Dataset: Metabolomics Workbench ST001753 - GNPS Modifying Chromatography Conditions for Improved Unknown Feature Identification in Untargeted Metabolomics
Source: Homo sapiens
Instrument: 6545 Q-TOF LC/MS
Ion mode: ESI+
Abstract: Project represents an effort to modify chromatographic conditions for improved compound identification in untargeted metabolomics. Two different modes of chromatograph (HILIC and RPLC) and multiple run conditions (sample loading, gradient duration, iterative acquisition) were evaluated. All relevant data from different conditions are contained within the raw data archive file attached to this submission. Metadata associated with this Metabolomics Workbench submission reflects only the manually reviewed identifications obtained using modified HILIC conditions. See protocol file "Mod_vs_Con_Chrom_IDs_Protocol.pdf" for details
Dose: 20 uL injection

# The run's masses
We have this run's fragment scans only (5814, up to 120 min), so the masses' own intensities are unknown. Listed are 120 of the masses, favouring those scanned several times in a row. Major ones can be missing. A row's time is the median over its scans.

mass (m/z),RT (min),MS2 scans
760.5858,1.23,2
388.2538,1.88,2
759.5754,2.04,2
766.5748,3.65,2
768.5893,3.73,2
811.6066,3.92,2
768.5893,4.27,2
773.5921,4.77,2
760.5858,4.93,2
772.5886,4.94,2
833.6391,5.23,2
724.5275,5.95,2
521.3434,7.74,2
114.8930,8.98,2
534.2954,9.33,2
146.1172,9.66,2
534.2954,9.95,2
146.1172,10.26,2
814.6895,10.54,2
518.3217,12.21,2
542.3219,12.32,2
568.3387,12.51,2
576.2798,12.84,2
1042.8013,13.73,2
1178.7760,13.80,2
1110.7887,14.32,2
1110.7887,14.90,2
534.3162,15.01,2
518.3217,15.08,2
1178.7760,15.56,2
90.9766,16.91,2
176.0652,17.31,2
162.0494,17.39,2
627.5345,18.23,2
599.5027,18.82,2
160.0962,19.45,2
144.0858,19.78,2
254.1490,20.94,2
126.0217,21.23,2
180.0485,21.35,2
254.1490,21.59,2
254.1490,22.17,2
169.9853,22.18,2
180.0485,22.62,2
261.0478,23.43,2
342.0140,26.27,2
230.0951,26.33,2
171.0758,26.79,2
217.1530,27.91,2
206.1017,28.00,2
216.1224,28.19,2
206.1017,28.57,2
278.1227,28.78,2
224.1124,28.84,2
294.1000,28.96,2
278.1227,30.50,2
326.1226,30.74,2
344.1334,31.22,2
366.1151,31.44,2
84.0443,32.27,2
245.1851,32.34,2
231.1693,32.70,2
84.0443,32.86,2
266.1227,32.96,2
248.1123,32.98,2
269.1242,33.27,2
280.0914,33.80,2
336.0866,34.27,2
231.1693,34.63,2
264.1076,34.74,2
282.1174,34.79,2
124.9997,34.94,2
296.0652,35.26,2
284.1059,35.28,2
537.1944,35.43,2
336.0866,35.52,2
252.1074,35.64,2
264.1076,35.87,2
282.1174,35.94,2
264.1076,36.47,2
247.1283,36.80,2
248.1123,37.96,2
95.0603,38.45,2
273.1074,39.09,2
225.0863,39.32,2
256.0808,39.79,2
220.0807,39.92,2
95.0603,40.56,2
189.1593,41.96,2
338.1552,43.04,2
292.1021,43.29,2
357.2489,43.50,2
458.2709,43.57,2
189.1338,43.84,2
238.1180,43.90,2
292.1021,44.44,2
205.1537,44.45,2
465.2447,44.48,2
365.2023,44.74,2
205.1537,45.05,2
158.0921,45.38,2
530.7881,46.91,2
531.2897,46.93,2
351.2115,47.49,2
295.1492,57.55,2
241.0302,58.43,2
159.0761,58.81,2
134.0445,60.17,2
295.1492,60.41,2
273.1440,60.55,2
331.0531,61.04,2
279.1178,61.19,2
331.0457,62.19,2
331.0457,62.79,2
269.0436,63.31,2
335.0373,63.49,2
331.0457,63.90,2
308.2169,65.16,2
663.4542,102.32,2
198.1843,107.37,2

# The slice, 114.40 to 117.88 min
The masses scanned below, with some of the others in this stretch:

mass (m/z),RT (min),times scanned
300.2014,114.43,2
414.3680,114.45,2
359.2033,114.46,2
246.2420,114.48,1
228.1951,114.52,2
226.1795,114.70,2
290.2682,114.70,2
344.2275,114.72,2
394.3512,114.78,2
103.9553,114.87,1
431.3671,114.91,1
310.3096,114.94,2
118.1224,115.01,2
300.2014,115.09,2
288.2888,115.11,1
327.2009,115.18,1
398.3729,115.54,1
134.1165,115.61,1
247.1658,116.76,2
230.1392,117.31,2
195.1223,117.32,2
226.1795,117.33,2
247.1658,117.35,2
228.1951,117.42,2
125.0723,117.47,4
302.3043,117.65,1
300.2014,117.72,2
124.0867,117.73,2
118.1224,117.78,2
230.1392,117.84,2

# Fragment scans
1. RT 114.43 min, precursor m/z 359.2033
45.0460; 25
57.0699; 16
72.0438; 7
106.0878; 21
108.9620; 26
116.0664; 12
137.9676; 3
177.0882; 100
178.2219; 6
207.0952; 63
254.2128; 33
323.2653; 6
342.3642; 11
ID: Small ions: 72.0438 C3H6NO+, 57.0699 C4H9+. No formula scored well. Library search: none.

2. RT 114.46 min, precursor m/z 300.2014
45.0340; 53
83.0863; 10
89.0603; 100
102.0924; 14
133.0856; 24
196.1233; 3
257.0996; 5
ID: Likely Hexaethylene glycol, OCCOCCOCCOCCOCCOCCO (C12H26O7, [M+NH4]+). Confidence 0.89.
Candidates for C12H26O7 [M+NH4]+, with the chance of each:
Hexaethylene glycol, OCCOCCOCCOCCOCCOCCO: 0.89
not listed: 0.11
Annotated peaks:
m/z 45.0340 C2H5O+
m/z 83.0863 C6H11+
m/z 89.0603 C4H9O2+ (piece *CCOCCO)
m/z 133.0856 C6H13O3+ (piece *CCOCCOCCO)

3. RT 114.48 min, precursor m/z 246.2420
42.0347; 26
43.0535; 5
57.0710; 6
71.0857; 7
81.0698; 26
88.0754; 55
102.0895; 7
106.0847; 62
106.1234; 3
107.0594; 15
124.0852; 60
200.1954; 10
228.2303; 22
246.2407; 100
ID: Small ions: 88.0754 C4H10NO+, 71.0857 C5H11+, 43.0535 C3H7+, 42.0347 C2H4N+. No formula scored well. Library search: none.

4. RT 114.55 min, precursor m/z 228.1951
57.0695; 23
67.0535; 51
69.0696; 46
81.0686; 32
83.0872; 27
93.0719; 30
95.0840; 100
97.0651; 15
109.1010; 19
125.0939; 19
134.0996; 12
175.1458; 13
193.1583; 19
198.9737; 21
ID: The ion is C13H26NO2+. A better scan would help confirm this. Some main peaks are unassigned, so the spectrum may be mixed.

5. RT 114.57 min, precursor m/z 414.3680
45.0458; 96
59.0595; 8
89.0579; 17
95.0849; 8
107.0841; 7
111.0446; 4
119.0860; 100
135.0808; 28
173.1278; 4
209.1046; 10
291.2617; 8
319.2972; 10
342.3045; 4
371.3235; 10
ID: Small ions: 135.0808 C9H11O+, 119.0860 C9H11+, 95.0849 C7H11+, 59.0595 C2H7N2+. No formula scored well. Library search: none.

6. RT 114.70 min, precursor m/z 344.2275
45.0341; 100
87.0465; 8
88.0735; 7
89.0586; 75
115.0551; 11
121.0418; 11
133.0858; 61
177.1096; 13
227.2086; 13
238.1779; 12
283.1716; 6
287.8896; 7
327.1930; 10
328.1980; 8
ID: [M+NH4]+ of C14H30O8; probably heptaethylene glycol, OCCOCCOCCOCCOCCOCCOCCO or a near isomer. Confidence 0.85. Likely class: Organooxygen compounds.
Candidates for C14H30O8 [M+NH4]+, with the chance of each:
heptaethylene glycol, OCCOCCOCCOCCOCCOCCOCCO: 0.43
not listed: 0.57
Annotated peaks:
m/z 45.0341 C2H5O+
m/z 89.0586 C4H9O2+
m/z 115.0551 C9H7+
m/z 133.0858 C6H13O3+
m/z 328.1980 C13H30NO8+ (CH4 lost)

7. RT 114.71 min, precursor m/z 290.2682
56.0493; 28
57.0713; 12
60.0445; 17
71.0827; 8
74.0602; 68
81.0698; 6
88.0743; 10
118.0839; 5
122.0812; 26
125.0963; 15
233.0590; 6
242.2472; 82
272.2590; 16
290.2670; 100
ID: [M+H]+ of C16H35NO3; a weak lead is N,N-bis(2-hydroxyethyl)dodecan-1-amine oxide, CCCCCCCCCCCC[N+]([O-])(CCO)CCO or something close to it. Confidence 0.51. Likely class: Organonitrogen compounds.
Candidates for C16H35NO3 [M+H]+, with the chance of each:
N,N-bis(2-hydroxyethyl)dodecan-1-amine oxide, CCCCCCCCCCCC[N+]([O-])(CCO)CCO: 0.29
not listed: 0.71
Annotated peaks:
m/z 56.0493 C3H6N+
m/z 60.0445 C2H6NO+
m/z 74.0602 C3H8NO+
m/z 81.0698 C6H9+
m/z 122.0812 C4H12NO3+ (C12H24 lost)
m/z 125.0963 C8H13O+
m/z 242.2472 C15H32NO+ (CH4O2 lost)
m/z 272.2590 C16H34NO2+ (H2O lost)
m/z 290.2670 precursor

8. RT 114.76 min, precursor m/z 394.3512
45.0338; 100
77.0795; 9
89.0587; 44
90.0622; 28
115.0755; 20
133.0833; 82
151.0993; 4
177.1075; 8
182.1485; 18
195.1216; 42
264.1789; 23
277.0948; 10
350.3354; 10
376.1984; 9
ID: Best ion formula, uncertain: C21H48NO5+. A better scan would help confirm this. Confidence 0.69.
Candidates for C21H44O5 [M+NH4]+, with the chance of each:
2-[2-[2-(2-tridecoxyethoxy)ethoxy]ethoxy]ethanol, CCCCCCCCCCCCCOCCOCCOCCOCCO: 0.27
not listed: 0.73
Annotated peaks:
m/z 45.0338 C2H5O+
m/z 115.0755 C6H11O2+
m/z 195.1216 C8H19O5+ (C13H29N lost)

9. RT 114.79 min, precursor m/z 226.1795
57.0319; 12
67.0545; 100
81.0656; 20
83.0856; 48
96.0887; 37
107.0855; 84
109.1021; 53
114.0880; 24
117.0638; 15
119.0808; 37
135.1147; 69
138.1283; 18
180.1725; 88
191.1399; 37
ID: Ion C13H24NO2+, likely [M+H]+ of C13H23NO2; structure open.

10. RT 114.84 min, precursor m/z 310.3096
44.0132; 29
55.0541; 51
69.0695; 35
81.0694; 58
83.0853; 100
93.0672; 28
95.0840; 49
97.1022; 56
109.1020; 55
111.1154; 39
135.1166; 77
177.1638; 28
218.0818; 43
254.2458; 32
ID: Best ion formula, uncertain: C20H40NO+. Confidence 0.83.
Annotated peaks:
m/z 44.0132 CH2NO+
m/z 55.0541 C4H7+
m/z 69.0695 C5H9+
m/z 81.0694 C6H9+
m/z 83.0853 C6H11+
m/z 109.1020 C8H13+
m/z 135.1166 C10H15+

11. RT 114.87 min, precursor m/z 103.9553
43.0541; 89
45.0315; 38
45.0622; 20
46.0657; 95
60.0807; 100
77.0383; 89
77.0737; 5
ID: No formula scored well. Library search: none.

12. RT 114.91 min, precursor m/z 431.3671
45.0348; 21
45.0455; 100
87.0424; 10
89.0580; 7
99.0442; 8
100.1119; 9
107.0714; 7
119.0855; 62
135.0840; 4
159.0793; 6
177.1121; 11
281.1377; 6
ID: Small ions: 119.0855 C9H11+, 100.1119 C6H14N+, 99.0442 C5H7O2+. No formula scored well. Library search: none.

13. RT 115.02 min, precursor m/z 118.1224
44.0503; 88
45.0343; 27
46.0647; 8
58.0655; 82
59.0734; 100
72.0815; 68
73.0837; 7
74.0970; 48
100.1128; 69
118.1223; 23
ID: Likely N,N-Diethylethanolamine, CCN(CC)CCO (C6H15NO, [M+H]+). Confidence 0.80. Likely class: Organonitrogen compounds.
Candidates for C6H15NO [M+H]+, with the chance of each:
N,N-Diethylethanolamine, CCN(CC)CCO: 0.80
not listed: 0.20
Annotated peaks:
m/z 44.0503 C2H6N+ (C4H10O lost)
m/z 45.0343 C2H5O+ (C4H11N lost)
m/z 46.0647 C2H8N+ (C4H8O lost)
m/z 58.0655 C3H8N+ (C3H8O lost)
m/z 72.0815 C4H10N+ (C2H6O lost)
m/z 74.0970 C4H12N+ (C2H4O lost)
m/z 100.1128 C6H14N+ (H2O lost)
m/z 118.1223 precursor

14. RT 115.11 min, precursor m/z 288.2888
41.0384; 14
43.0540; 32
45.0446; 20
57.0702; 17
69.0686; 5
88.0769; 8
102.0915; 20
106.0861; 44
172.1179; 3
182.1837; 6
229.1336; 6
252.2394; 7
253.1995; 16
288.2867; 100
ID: Small ions: 106.0861 C4H12NO2+, 102.0915 C5H12NO+, 57.0702 C4H9+, 43.0540 C3H7+, 41.0384 C3H5+. Ranked ion formulas (unconfirmed): C17H38NO2+ 0.30. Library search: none.

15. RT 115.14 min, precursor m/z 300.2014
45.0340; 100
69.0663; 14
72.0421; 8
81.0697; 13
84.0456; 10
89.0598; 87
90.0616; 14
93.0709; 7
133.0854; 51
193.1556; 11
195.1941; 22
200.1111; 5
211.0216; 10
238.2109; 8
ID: Likely Hexaethylene glycol, OCCOCCOCCOCCOCCOCCO (C12H26O7, [M+NH4]+). Confidence 0.87.
Candidates for C12H26O7 [M+NH4]+, with the chance of each:
Hexaethylene glycol, OCCOCCOCCOCCOCCOCCO: 0.87
not listed: 0.13
Annotated peaks:
m/z 45.0340 C2H5O+
m/z 81.0697 C6H9+
m/z 89.0598 C4H9O2+ (piece *CCOCCO)
m/z 133.0854 C6H13O3+ (piece *CCOCCOCCO)

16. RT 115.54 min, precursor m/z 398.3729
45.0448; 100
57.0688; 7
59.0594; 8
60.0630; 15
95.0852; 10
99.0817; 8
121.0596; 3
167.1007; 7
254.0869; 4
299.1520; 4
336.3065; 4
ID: Small ions: 95.0852 C7H11+, 59.0594 C2H7N2+. Ranked ion formulas (unconfirmed): C23H48N3O2+ 0.21. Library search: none.

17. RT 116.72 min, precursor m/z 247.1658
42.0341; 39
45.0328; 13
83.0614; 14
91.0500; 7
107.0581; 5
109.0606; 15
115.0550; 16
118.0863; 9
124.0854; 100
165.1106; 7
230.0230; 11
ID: The ion is C12H19N6+. A better scan would help confirm this. Some main peaks are unassigned, so the spectrum may be mixed.

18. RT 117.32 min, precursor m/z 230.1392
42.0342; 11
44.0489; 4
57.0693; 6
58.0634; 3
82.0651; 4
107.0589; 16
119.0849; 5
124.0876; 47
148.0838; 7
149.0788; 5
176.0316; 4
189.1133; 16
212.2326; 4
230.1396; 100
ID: The ion is C12H16N5+. Confidence 0.94. Likely class: Diazines.
Annotated peaks:
m/z 42.0342 C2H4N+ (C10H12N4 lost)
m/z 44.0489 C2H6N+ (C10H10N4 lost)
m/z 57.0693 C4H9+ (C8H7N5 lost)
m/z 82.0651 C5H8N+ (C7H8N4 lost)
m/z 119.0849 C9H11+ (C3H5N5 lost)
m/z 124.0876 C6H10N3+ (C6H6N2 lost)
m/z 189.1133 C10H13N4+ (C2H3N lost)
m/z 230.1396 precursor

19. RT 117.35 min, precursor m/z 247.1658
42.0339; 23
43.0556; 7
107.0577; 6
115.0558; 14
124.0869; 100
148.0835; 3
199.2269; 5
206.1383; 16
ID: The ion is C12H19N6+. Another ion of the same compound would help confirm this. Confidence 0.90.
Annotated peaks:
m/z 42.0339 C2H4N+
m/z 124.0869 C6H10N3+ (C6H9N3 lost)

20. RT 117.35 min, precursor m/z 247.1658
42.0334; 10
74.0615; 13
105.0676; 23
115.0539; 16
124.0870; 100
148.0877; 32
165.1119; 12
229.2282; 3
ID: The ion is C12H19N6+. Another ion of the same compound would help confirm this. Confidence 0.92.
Annotated peaks:
m/z 42.0334 C2H4N+
m/z 124.0870 C6H10N3+ (C6H9N3 lost)
m/z 148.0877 C8H10N3+ (C4H9N3 lost)

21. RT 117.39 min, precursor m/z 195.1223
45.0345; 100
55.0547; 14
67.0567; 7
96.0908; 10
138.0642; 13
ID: The ion is C8H19O5+. Confidence 0.94.
Candidates for C8H18O5 [M+H]+, with the chance of each:
5-(2,3-dihydroxypropoxy)pentane-1,2-diol, OCC(O)CCCOCC(O)CO: 0.05
4-(hydroxymethyl)-5-methylhexane-1,2,4,5-tetrol, CC(C)(O)C(O)(CO)CC(O)CO: 0.04
5-(2,3-dihydroxypropoxy)pentane-1,4-diol, OCCCC(O)COCC(O)CO: 0.04
not listed: 0.87
Annotated peaks:
m/z 45.0345 C2H5O+ (C6H14O4 lost)
m/z 55.0547 C4H7+

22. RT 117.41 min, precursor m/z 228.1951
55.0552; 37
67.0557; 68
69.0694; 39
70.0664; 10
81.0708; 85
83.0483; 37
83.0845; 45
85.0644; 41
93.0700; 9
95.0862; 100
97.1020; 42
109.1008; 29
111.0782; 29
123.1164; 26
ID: The ion is C13H26NO2+. Confidence 1.00. Likely class: Fatty Acyls.
Annotated peaks:
m/z 69.0694 C5H9+ (C8H17NO2 lost)
m/z 81.0708 C6H9+ (C7H17NO2 lost)
m/z 83.0483 C5H7O+ (C8H19NO lost)
m/z 83.0845 C6H11+ (C7H15NO2 lost)
m/z 85.0644 C5H9O+ (C8H17NO lost)
m/z 93.0700 C7H9+
m/z 95.0862 C7H11+ (C6H15NO2 lost)
m/z 97.1020 C7H13+ (C6H13NO2 lost)
m/z 109.1008 C8H13+ (C5H13NO2 lost)
m/z 123.1164 C9H15+ (C4H11NO2 lost)

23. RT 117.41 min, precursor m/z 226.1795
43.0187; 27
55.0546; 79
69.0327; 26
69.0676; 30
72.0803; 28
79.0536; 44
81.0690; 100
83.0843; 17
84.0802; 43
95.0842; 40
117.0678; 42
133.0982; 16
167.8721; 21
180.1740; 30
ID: Ion C13H24NO2+, likely [M+H]+ of C13H23NO2; structure open. Confidence 0.91.
Annotated peaks:
m/z 43.0187 C2H3O+ (C11H21NO lost)
m/z 55.0546 C4H7+ (C9H17NO2 lost)
m/z 69.0327 C4H5O+ (C9H19NO lost)
m/z 72.0803 C4H10N+ (C9H14O2 lost)
m/z 79.0536 C6H7+ (C7H17NO2 lost)
m/z 81.0690 C6H9+ (C7H15NO2 lost)
m/z 84.0802 C5H10N+ (C8H14O2 lost)
m/z 180.1740 C12H22N+ (CH2O2 lost)

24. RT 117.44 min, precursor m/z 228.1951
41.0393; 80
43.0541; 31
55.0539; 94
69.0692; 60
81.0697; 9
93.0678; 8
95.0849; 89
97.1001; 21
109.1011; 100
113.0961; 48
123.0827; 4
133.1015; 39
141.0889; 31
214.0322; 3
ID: The ion is C13H26NO2+. Confidence 0.99.
Annotated peaks:
m/z 41.0393 C3H5+ (C10H21NO2 lost)
m/z 43.0541 C3H7+ (C10H19NO2 lost)
m/z 55.0539 C4H7+ (C9H19NO2 lost)
m/z 69.0692 C5H9+ (C8H17NO2 lost)
m/z 81.0697 C6H9+ (C7H17NO2 lost)
m/z 95.0849 C7H11+ (C6H15NO2 lost)
m/z 97.1001 C7H13+ (C6H13NO2 lost)
m/z 109.1011 C8H13+ (C5H13NO2 lost)
m/z 113.0961 C7H13O+ (C6H13NO lost)
m/z 133.1015 C10H13+

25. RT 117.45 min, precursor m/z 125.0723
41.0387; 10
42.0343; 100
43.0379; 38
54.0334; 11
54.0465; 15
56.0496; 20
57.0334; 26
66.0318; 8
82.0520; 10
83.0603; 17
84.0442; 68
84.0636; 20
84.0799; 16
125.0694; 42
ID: The ion is C6H9N2O+. Confidence 0.91.
Annotated peaks:
m/z 41.0387 C3H5+ (C3H4N2O lost)
m/z 42.0343 C2H4N+ (C4H5NO lost)
m/z 54.0334 C3H4N+ (C3H5NO lost)
m/z 56.0496 C3H6N+ (C3H3NO lost)
m/z 57.0334 C3H5O+ (C3H4N2 lost)
m/z 83.0603 C4H7N2+ (C2H2O lost)
m/z 84.0442 C4H6NO+ (C2H3N lost)
m/z 125.0694 precursor

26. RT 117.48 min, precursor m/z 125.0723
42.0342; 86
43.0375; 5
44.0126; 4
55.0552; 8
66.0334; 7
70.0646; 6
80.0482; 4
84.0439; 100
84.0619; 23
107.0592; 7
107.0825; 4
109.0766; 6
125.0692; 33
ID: The ion is C6H9N2O+. Confidence 0.91.
Annotated peaks:
m/z 42.0342 C2H4N+ (C4H5NO lost)
m/z 66.0334 C4H4N+ (C2H5NO lost)
m/z 70.0646 C4H8N+ (C2HNO lost)
m/z 84.0439 C4H6NO+ (C2H3N lost)

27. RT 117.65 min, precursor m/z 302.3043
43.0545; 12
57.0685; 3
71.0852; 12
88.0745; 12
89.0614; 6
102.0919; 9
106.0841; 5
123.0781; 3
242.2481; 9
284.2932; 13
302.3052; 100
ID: The ion is C18H40NO2+. Confidence 1.00.
Annotated peaks:
m/z 43.0545 C3H7+
m/z 71.0852 C5H11+
m/z 242.2481 C15H32NO+ (C3H8O lost)
m/z 284.2932 C18H38NO+ (H2O lost)
m/z 302.3052 precursor

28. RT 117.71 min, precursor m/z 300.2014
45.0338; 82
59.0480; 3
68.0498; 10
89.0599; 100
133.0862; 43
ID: Hexaethylene glycol, OCCOCCOCCOCCOCCOCCO; C12H26O7, [M+NH4]+. No standard was run. Confidence 0.91.
Candidates for C12H26O7 [M+NH4]+, with the chance of each:
Hexaethylene glycol, OCCOCCOCCOCCOCCOCCO: 0.91
not listed: 0.09
Annotated peaks:
m/z 45.0338 C2H5O+
m/z 89.0599 C4H9O2+ (piece *CCOCCO)
m/z 133.0862 C6H13O3+ (piece *CCOCCOCCO)

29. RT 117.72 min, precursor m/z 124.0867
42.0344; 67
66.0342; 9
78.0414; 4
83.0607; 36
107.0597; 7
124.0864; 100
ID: The ion is C6H10N3+. Confidence 1.00.
Annotated peaks:
m/z 42.0344 C2H4N+ (C4H6N2 lost)
m/z 66.0342 C4H4N+ (C2H6N2 lost)
m/z 83.0607 C4H7N2+ (C2H3N lost)
m/z 107.0597 C6H7N2+ (NH3 lost)
m/z 124.0864 precursor

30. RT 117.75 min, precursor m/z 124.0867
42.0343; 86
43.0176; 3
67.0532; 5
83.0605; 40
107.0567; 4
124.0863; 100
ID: The ion is C6H10N3+. Confidence 1.00.
Annotated peaks:
m/z 42.0343 C2H4N+ (C4H6N2 lost)
m/z 67.0532 C5H7+ (CH3N3 lost)
m/z 83.0605 C4H7N2+ (C2H3N lost)
m/z 124.0863 precursor

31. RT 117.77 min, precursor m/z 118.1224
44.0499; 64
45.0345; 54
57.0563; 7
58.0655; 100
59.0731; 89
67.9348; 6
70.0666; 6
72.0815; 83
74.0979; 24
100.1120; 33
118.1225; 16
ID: Formula C6H15NO, ion [M+H]+. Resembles N,N-Diethylethanolamine (CCN(CC)CCO) but not peak for peak; possibly an isomer. Compound class: Organic nitrogen compounds / Organonitrogen compounds.
Annotated peaks:
m/z 44.0499 C2H6N+ (C4H10O lost)
m/z 45.0345 C2H5O+ (C4H11N lost)
m/z 58.0655 C3H8N+ (C3H8O lost)
m/z 72.0815 C4H10N+ (C2H6O lost)
m/z 100.1120 C6H14N+ (H2O lost)
m/z 118.1225 precursor

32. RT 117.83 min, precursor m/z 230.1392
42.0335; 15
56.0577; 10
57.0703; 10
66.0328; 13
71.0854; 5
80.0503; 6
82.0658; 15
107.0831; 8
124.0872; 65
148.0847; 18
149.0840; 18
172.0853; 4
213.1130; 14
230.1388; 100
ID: The ion is C12H16N5+. Confidence 0.94. Likely class: Diazines.
Annotated peaks:
m/z 42.0335 C2H4N+ (C10H12N4 lost)
m/z 57.0703 C4H9+ (C8H7N5 lost)
m/z 66.0328 C4H4N+ (C8H12N4 lost)
m/z 71.0854 C5H11+ (C7H5N5 lost)
m/z 80.0503 C5H6N+ (C7H10N4 lost)
m/z 82.0658 C5H8N+ (C7H8N4 lost)
m/z 124.0872 C6H10N3+ (C6H6N2 lost)
m/z 213.1130 C12H13N4+ (NH3 lost)
m/z 230.1388 precursor

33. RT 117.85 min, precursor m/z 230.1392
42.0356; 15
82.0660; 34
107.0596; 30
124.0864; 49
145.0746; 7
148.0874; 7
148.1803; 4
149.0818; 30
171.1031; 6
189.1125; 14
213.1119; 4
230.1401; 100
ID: The ion is C12H16N5+. Confidence 0.94. Likely class: Diazines.
Annotated peaks:
m/z 82.0660 C5H8N+ (C7H8N4 lost)
m/z 107.0596 C6H7N2+ (C6H9N3 lost)
m/z 124.0864 C6H10N3+ (C6H6N2 lost)
m/z 148.0874 C8H10N3+ (C4H6N2 lost)
m/z 149.0818 C7H9N4+ (C5H7N lost)
m/z 189.1125 C10H13N4+ (C2H3N lost)
m/z 230.1401 precursor

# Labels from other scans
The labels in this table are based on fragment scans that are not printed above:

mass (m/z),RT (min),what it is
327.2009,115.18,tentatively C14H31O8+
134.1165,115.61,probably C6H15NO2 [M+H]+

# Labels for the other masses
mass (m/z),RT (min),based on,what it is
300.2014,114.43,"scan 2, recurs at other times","likely Hexaethylene glycol, C12H26O7 [M+NH4]+, usually a lab contaminant (perhaps background, or a peak's tail)"
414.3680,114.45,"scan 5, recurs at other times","unassigned (perhaps background, or a peak's tail)"
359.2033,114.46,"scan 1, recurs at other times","unassigned (perhaps background, or a peak's tail)"
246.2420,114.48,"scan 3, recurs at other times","unassigned (perhaps background, or a peak's tail)"
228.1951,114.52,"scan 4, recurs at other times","probably C13H26NO2+ (the spectrum may be mixed) (perhaps background, or a peak's tail)"
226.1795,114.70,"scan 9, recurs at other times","probably C13H23NO2 [M+H]+ (perhaps background, or a peak's tail)"
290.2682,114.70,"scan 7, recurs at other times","tentatively N,N-bis(2-hydroxyethyl)dodecan-1-amine oxide or an isomer, C16H35NO3 [M+H]+, usually a lab contaminant (perhaps background, or a peak's tail)"
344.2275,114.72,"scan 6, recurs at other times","likely heptaethylene glycol or an isomer, C14H30O8 [M+NH4]+, usually a lab contaminant (perhaps background, or a peak's tail)"
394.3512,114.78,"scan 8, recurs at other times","tentatively C21H48NO5+ (perhaps background, or a peak's tail)"
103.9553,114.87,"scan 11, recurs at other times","unassigned (perhaps background, or a peak's tail)"
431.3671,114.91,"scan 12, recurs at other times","unassigned (perhaps background, or a peak's tail)"
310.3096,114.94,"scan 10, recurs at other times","tentatively C20H40NO+ (perhaps background, or a peak's tail)"
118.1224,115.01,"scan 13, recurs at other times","likely N,N-Diethylethanolamine, C6H15NO [M+H]+, usually a lab contaminant (perhaps background, or a peak's tail)"
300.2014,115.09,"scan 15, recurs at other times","likely Hexaethylene glycol, C12H26O7 [M+NH4]+, usually a lab contaminant (perhaps background, or a peak's tail)"
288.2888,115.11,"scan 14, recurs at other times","unassigned (perhaps background, or a peak's tail)"
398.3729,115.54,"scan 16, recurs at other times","unassigned (perhaps background, or a peak's tail)"
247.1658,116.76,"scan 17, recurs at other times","probably C12H19N6+ (the spectrum may be mixed) (perhaps background, or a peak's tail)"
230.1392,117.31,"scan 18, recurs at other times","C12H16N5+ (perhaps background, or a peak's tail)"
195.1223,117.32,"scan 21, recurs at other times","C8H19O5+ (perhaps background, or a peak's tail)"
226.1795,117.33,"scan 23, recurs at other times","probably C13H23NO2 [M+H]+ (perhaps background, or a peak's tail)"
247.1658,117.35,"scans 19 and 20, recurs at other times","probably C12H19N6+ (perhaps background, or a peak's tail)"
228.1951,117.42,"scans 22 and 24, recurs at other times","C13H26NO2+ (perhaps background, or a peak's tail)"
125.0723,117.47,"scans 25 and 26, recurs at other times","C6H9N2O+ (perhaps background, or a peak's tail)"
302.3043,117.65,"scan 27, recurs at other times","C18H40NO2+ (perhaps background, or a peak's tail)"
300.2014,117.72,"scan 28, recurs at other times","Hexaethylene glycol, C12H26O7 [M+NH4]+, usually a lab contaminant (perhaps background, or a peak's tail)"
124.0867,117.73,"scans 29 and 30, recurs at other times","C6H10N3+ (perhaps background, or a peak's tail)"
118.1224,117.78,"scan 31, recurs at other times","tentatively N,N-Diethylethanolamine or an isomer, C6H15NO [M+H]+, usually a lab contaminant (perhaps background, or a peak's tail)"
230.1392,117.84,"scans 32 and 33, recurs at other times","C12H16N5+ (perhaps background, or a peak's tail)"